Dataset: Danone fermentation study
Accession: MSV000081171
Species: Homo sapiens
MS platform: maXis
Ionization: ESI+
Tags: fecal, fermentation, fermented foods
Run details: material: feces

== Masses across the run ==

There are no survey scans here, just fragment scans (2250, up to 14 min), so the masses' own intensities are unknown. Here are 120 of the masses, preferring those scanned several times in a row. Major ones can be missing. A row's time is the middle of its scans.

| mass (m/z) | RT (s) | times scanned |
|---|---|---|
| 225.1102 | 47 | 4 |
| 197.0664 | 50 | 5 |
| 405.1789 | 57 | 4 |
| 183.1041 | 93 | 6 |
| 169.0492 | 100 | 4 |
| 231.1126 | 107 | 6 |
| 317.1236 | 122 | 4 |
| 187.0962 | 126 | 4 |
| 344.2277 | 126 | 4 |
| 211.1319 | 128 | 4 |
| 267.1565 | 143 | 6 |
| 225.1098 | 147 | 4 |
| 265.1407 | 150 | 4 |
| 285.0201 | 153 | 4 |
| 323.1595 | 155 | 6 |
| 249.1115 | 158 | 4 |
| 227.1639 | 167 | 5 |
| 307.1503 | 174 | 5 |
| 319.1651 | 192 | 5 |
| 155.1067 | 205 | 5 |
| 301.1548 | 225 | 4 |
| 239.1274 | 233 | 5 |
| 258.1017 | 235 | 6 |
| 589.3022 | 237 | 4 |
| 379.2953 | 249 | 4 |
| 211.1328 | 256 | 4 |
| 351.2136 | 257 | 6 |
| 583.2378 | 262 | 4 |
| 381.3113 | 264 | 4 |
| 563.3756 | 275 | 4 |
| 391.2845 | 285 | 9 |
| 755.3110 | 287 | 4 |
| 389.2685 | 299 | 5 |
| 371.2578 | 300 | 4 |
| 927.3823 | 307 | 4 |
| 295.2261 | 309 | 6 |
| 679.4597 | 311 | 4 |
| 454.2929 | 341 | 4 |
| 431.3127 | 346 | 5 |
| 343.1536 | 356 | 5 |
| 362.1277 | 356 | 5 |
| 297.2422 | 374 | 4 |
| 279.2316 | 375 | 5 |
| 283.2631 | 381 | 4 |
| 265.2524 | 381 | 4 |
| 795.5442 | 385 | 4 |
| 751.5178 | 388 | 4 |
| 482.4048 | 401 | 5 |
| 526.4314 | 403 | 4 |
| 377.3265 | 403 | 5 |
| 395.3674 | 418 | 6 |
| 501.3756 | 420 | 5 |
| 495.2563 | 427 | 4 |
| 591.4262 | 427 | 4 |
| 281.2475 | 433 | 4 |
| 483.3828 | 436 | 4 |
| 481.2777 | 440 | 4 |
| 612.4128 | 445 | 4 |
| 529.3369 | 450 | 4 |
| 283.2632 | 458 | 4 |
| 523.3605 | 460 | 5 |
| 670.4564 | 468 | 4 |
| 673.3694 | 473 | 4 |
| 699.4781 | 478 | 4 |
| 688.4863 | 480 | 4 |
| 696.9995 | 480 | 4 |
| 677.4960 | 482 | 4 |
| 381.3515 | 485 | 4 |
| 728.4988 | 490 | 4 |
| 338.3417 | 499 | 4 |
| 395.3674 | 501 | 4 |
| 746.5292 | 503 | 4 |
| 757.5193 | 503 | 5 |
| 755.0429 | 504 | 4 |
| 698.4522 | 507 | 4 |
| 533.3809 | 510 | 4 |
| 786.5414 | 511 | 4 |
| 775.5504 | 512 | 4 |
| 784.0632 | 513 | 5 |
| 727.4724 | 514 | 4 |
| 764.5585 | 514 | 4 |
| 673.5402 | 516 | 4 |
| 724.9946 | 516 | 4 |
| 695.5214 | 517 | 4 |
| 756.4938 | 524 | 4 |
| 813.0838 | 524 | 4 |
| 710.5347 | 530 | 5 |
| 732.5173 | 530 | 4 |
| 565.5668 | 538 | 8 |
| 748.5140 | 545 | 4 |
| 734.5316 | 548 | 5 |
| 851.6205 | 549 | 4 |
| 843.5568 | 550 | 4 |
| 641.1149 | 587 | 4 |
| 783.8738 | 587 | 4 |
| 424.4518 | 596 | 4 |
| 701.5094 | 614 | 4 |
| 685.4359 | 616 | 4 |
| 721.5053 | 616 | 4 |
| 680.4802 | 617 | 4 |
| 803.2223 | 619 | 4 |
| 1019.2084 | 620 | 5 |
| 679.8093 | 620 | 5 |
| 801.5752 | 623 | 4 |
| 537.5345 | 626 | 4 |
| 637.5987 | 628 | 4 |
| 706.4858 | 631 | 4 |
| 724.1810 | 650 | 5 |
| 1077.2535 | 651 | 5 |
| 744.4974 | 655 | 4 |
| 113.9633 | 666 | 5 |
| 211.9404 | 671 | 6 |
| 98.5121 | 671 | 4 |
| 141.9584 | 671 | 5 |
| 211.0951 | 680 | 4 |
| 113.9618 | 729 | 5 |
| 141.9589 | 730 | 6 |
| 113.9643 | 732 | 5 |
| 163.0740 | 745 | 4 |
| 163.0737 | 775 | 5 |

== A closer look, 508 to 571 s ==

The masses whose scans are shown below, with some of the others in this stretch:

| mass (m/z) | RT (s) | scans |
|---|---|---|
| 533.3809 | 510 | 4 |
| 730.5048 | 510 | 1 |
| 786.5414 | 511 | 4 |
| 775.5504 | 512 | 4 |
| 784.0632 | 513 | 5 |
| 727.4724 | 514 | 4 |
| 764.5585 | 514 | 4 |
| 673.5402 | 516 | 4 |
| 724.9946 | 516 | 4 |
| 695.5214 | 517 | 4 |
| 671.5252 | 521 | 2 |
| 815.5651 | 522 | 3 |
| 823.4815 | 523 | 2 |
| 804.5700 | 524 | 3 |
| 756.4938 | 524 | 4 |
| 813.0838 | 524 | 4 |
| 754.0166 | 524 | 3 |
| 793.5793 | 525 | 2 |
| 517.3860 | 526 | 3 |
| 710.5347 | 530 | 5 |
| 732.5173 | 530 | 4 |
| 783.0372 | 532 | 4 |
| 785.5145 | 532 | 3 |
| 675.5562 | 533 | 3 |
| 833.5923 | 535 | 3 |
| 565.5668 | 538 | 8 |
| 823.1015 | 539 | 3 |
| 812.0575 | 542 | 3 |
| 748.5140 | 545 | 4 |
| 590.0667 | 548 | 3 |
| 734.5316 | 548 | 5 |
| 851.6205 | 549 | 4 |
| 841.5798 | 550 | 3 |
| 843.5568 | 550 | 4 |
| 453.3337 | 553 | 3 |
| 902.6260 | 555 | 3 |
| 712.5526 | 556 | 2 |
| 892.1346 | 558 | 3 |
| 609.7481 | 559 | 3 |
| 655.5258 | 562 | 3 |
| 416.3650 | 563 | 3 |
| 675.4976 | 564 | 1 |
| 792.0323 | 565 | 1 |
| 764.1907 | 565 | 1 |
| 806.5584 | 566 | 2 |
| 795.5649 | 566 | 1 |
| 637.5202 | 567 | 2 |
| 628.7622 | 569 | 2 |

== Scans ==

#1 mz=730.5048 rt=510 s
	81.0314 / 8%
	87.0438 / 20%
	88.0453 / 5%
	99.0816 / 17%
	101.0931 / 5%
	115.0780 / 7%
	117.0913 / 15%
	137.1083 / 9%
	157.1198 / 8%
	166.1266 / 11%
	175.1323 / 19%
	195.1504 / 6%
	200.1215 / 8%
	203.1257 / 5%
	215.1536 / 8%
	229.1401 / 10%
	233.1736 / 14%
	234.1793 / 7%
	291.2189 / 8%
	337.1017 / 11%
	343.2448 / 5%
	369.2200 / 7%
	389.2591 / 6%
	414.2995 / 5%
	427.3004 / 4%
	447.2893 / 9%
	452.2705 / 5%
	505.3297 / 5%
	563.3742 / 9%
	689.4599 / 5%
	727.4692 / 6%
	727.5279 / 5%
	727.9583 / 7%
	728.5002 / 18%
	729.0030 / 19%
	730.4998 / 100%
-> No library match. No formula scored well. By mass alone: 117.0913 C6H13O2+, 87.0438 C4H7O2+.

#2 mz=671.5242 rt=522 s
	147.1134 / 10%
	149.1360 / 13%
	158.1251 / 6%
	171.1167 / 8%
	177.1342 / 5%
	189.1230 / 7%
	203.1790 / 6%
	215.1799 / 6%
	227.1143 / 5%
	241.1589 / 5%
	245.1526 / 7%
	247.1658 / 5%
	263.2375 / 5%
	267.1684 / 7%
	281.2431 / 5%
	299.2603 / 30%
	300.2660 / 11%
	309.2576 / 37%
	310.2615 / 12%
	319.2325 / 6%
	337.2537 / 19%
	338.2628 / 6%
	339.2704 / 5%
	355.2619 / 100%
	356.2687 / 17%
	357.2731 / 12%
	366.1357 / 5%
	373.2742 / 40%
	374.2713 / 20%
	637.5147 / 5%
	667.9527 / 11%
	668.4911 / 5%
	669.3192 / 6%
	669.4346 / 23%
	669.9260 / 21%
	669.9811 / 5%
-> Ion formula C42H71O6+; adduct and structure open. Confidence 0.98. Likely class: Steroids and steroid derivatives.
Peak assignments:
  373.2742: C24H37O3+
  356.2687: C24H36O2+•
  355.2619: C24H35O2+
  337.2537: C24H33O+
  309.2576: C23H33+
  263.2375: C18H31O+
  245.1526: C16H21O2+
  241.1589: C17H21O+
  215.1799: C16H23+
  203.1790: C15H23+
  171.1167: C13H15+

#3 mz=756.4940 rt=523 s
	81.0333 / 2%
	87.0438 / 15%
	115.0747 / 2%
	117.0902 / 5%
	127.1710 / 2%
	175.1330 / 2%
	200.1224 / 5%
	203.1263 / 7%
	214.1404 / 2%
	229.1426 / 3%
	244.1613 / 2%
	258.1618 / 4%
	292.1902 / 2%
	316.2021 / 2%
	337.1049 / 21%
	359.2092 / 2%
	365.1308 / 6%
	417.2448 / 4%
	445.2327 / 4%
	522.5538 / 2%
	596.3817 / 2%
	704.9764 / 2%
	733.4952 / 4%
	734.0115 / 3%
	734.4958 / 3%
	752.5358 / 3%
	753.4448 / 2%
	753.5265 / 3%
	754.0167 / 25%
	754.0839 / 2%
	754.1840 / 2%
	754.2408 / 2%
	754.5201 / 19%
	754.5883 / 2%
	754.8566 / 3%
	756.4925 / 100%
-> Tentative composition C40H70NO12+. This scan alone may not settle the call.

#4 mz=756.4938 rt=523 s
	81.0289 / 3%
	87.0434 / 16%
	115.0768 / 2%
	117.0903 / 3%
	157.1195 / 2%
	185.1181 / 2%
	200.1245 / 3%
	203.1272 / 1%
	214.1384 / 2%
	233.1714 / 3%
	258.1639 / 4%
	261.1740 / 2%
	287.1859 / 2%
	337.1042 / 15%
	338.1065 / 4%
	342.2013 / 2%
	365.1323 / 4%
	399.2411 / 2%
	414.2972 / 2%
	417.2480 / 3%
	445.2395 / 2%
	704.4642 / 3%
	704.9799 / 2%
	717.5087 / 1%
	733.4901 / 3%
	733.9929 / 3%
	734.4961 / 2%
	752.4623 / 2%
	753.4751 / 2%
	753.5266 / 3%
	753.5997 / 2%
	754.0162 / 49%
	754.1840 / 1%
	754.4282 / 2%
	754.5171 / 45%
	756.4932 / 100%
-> Tentative composition C40H70NO12+. This scan alone may not settle the call.

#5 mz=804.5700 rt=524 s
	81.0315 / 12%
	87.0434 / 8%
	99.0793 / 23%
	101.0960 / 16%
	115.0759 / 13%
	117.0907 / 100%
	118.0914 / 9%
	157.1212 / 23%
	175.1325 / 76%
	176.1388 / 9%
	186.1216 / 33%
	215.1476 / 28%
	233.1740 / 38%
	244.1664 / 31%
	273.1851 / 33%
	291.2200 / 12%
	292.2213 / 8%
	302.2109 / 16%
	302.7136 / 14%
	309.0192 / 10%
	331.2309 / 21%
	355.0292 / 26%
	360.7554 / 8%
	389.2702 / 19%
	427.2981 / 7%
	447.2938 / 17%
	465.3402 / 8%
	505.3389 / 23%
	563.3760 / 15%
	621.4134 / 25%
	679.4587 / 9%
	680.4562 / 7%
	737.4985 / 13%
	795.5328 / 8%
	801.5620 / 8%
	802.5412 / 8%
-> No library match. No formula scored well. By mass alone: 115.0759 C6H11O2+, 87.0434 C4H7O2+.

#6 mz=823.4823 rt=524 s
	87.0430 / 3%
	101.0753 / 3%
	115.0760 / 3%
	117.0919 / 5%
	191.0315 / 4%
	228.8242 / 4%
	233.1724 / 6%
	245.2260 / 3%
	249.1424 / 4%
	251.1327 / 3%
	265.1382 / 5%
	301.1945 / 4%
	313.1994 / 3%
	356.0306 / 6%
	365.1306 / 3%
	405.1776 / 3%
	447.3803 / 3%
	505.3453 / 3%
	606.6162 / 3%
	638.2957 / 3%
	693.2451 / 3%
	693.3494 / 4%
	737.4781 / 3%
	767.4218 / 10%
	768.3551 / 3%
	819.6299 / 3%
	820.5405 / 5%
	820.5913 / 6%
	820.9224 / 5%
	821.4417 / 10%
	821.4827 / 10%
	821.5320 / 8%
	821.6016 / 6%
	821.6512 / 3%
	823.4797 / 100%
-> Tentative composition C42H72NaO14+. This scan alone may not settle the call.

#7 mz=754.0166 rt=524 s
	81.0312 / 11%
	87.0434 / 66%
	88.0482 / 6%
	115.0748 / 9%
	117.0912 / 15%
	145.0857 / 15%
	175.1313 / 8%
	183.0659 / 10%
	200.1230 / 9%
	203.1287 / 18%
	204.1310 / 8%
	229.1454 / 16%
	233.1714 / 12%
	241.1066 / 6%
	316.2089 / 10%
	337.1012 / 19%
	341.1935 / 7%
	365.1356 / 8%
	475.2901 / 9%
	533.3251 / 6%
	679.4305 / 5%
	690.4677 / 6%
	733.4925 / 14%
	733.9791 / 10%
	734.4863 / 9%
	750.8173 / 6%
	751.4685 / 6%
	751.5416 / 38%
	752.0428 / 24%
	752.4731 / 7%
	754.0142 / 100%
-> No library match. No formula scored well. By mass alone: 117.0912 C6H13O2+, 87.0434 C4H7O2+.

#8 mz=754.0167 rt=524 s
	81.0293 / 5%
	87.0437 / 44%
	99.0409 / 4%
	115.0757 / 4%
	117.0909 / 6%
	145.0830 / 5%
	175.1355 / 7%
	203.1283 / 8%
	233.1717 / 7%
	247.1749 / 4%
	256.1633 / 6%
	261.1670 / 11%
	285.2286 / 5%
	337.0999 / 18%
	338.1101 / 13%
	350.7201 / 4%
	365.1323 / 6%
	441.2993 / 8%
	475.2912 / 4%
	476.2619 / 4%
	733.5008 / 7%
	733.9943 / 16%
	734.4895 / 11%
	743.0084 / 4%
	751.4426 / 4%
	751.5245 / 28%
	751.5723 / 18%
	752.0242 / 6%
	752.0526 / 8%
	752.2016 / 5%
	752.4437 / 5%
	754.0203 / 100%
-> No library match. No formula scored well. By mass alone: 115.0757 C6H11O2+, 87.0437 C4H7O2+.

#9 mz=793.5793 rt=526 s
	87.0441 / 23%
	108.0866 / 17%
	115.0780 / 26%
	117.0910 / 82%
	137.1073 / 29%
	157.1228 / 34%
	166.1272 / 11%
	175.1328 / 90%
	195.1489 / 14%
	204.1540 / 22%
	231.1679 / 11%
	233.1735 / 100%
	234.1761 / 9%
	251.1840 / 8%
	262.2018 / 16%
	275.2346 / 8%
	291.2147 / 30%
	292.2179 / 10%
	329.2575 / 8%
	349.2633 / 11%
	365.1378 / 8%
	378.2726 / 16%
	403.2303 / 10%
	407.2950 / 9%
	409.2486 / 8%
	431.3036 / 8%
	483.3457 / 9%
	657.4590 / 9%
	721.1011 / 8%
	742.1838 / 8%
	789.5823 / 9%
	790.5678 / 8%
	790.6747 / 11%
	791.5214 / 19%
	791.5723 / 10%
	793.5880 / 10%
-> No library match. No formula scored well. By mass alone: 157.1228 C9H17O2+, 137.1073 C8H13N2+, 87.0441 C4H7O2+.

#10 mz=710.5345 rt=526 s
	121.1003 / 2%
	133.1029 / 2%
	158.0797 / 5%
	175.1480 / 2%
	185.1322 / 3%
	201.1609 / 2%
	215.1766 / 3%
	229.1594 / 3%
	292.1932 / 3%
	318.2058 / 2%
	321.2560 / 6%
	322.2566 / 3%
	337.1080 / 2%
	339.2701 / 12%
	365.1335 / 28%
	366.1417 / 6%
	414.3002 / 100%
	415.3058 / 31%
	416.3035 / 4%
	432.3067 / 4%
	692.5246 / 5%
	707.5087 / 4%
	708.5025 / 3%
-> Tentative composition C44H72NO6+. Confidence 0.53.
Peak assignments:
  692.5246: C44H70NO5+ (loss of H2O)
  414.3002: C26H40NO3+
  321.2560: C24H33+
Chance of each structure for C44H71NO6 [M+H]+:
  0.29 CCC=CCC=CCC=CCCCCCCCC(=O)OC1CCC2(C)C(CCC3C2CC(O)C2(C)C(C(C)CCC(=O)NCC(=O)O)CCC32)C1
  0.71 something else

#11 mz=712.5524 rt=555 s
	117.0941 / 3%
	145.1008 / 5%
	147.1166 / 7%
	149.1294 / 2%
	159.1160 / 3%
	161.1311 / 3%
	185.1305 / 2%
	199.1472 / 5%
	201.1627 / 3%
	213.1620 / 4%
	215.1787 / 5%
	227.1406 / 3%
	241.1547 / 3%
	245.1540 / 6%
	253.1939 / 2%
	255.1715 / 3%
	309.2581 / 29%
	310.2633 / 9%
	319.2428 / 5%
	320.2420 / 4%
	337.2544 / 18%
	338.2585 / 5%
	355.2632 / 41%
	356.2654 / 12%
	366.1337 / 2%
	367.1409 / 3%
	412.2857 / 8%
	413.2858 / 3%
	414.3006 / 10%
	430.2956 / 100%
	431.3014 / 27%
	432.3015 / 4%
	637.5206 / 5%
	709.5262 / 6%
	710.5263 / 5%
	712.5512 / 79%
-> C44H74NO6+; most likely C44H73NO6 as [M+H]+. No structure assigned. Confidence 0.91. Likely class: Steroids and steroid derivatives.
Peak assignments:
  712.5512: C44H74NO6+ precursor
  637.5206: C42H69O4+ (loss of C2H5NO2)
  430.2956: C26H40NO4+
  414.3006: C26H40NO3+
  412.2857: C26H38NO3+
  355.2632: C24H35O2+
  319.2428: C24H31+
  309.2581: C23H33+
  245.1540: C16H21O2+
  215.1787: C16H23+
  213.1620: C16H21+
  199.1472: C15H19+
  147.1166: C11H15+
  145.1008: C11H13+
Chance of each structure for C44H73NO6 [M+H]+:
  0.16 CCCCCCCCC=CCCCCCCCC(=O)OC1CCC2(C)C(CCC3C2CC(=O)C2(C)C(C(C)CCC(=O)NCC(=O)O)CCC32)C1 (in silico)
  0.84 something else

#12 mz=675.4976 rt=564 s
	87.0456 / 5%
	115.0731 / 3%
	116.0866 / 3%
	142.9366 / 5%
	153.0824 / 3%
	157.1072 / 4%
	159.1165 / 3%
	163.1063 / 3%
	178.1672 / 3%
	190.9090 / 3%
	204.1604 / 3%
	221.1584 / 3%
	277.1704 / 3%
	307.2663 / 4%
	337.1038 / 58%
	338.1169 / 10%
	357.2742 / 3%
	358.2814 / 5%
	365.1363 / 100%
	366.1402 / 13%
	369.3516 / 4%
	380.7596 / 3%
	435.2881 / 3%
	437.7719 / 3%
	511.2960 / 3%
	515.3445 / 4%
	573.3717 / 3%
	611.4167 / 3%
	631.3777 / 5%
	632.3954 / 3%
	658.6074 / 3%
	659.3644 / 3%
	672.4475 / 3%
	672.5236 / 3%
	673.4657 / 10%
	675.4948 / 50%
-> Ion formula C42H68NaO5+; adduct and structure open. Another ion of the same compound would help confirm this. Confidence 0.93.
Peak assignments:
  675.4948: C42H68NaO5+ precursor
  337.1038: C18H18NaO5+

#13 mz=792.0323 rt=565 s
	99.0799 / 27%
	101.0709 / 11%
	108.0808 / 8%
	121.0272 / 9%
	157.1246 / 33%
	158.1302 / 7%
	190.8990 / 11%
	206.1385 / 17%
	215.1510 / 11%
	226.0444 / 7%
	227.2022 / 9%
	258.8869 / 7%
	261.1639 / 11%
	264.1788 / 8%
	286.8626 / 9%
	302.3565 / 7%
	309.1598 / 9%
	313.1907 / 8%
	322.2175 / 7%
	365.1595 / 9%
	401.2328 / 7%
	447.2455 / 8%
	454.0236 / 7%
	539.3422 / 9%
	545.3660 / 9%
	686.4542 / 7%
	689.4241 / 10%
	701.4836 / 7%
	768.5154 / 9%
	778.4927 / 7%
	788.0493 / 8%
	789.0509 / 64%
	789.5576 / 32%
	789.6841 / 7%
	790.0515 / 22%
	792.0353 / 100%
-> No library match. No formula scored well. By mass alone: 108.0808 C7H10N+, 101.0709 C4H9N2O+.

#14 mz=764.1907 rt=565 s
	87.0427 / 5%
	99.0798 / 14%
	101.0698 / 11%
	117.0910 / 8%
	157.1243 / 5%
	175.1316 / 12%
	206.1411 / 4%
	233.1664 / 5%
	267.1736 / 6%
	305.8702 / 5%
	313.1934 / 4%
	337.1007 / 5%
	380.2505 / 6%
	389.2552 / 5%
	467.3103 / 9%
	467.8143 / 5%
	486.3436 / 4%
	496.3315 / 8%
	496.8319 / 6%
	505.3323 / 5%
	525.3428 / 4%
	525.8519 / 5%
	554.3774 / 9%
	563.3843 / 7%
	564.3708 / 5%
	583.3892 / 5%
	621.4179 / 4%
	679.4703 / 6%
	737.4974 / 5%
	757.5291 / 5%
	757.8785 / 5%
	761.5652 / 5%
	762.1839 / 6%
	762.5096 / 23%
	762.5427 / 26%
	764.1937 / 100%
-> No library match. No formula scored well. By mass alone: 117.0910 C6H13O2+, 101.0698 C4H9N2O+.

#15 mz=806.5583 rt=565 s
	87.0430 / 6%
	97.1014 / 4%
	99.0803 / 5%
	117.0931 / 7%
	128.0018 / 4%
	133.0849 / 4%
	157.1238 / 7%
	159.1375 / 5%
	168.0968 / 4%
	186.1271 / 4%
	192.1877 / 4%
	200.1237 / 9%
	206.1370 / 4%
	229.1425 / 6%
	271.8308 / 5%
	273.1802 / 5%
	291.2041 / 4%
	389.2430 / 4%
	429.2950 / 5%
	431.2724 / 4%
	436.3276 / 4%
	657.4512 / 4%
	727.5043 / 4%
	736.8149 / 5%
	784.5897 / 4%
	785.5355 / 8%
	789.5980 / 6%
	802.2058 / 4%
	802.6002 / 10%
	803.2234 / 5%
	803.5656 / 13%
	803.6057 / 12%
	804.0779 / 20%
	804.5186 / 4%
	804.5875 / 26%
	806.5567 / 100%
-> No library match. No formula scored well. By mass alone: 97.1014 C7H13+, 87.0430 C4H7O2+.

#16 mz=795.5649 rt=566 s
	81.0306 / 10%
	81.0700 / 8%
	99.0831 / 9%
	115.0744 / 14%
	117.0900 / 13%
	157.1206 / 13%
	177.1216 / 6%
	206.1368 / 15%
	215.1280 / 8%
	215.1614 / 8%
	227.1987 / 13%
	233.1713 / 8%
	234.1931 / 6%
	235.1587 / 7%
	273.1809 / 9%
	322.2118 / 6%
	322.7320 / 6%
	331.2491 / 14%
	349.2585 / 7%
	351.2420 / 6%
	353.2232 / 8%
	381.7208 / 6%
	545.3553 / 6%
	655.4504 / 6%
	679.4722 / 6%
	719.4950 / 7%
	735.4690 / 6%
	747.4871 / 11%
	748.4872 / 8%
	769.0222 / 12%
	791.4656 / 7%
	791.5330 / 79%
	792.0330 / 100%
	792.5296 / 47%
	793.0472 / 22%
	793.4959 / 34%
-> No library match. No formula scored well. By mass alone: 81.0700 C6H9+.

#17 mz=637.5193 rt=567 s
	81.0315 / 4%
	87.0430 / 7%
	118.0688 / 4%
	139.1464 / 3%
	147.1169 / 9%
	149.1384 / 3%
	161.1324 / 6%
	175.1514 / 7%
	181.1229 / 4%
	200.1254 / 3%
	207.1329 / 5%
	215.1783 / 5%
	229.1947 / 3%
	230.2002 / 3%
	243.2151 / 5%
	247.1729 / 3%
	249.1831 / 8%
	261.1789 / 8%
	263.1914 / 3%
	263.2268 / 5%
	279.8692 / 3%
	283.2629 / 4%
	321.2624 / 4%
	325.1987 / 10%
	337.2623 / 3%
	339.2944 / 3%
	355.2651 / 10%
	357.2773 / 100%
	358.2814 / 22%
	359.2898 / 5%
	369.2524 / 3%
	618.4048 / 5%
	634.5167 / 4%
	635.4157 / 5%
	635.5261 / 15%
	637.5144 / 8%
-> Tentative composition C42H69O4+. This scan alone may not settle the call. Confidence 0.81.
Peak assignments:
  637.5144: C42H69O4+ precursor
  357.2773: C24H37O2+
  249.1831: C16H25O2+
  215.1783: C16H23+
  181.1229: C11H17O2+
  161.1324: C12H17+
  147.1169: C11H15+
  87.0430: C4H7O2+

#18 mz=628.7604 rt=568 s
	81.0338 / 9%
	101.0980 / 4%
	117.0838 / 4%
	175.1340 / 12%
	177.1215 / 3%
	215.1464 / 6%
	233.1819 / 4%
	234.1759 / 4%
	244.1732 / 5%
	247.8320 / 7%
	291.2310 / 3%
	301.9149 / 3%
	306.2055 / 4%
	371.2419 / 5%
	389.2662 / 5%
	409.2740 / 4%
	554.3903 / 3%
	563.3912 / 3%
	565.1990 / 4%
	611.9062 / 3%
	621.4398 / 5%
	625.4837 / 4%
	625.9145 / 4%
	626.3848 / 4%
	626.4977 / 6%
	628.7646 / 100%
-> Reads as inorganic or metal-containing ion. This scan alone may not settle the call. Confidence 0.76.

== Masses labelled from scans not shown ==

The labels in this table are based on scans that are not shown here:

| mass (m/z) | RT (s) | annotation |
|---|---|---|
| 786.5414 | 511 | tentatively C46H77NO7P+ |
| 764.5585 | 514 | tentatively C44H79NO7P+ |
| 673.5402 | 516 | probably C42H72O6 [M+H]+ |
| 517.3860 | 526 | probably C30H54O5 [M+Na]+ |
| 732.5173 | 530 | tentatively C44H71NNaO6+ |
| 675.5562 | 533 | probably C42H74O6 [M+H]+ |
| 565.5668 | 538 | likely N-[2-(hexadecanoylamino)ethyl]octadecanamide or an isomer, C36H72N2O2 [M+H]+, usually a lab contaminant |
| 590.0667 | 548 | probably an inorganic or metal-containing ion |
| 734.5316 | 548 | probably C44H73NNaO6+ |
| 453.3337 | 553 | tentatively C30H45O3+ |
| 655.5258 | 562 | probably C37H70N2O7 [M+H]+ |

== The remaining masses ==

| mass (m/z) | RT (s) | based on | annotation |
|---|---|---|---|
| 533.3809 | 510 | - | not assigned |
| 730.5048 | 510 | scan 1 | not assigned |
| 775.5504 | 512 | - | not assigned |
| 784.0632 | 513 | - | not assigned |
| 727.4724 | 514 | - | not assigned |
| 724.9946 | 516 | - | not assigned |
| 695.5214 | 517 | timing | probably [M+Na]+ of the molecule that gives 673.5402 (C42H72O6) |
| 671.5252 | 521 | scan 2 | C42H71O6+ |
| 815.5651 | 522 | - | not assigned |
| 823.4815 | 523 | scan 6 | tentatively C42H72NaO14+ |
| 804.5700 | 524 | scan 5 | not assigned |
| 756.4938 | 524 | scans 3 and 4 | tentatively C40H70NO12+ |
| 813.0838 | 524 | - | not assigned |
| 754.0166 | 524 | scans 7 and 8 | not assigned |
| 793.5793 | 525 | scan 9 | not assigned |
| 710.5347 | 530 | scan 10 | tentatively C44H72NO6+ |
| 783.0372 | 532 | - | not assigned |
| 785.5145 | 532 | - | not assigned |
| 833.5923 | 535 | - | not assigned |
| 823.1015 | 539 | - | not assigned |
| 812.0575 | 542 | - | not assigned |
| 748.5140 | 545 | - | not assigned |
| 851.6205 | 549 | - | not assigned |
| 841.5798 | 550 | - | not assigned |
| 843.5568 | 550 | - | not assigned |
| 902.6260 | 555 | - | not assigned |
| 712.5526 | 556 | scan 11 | probably C44H73NO6 [M+H]+ |
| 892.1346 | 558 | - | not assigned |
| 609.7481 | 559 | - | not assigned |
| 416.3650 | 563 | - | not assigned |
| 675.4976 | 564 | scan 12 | probably C42H68NaO5+ |
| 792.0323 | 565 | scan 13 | not assigned |
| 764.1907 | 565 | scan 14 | not assigned |
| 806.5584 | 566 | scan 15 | not assigned |
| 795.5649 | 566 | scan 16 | not assigned |
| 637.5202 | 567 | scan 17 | tentatively C42H69O4+ |
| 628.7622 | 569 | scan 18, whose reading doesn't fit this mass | not assigned |

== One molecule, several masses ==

- At 516 s, 2 masses probably come from one molecule, C42H72O6: 673.5402 [M+H]+ and 695.5214 [M+Na]+.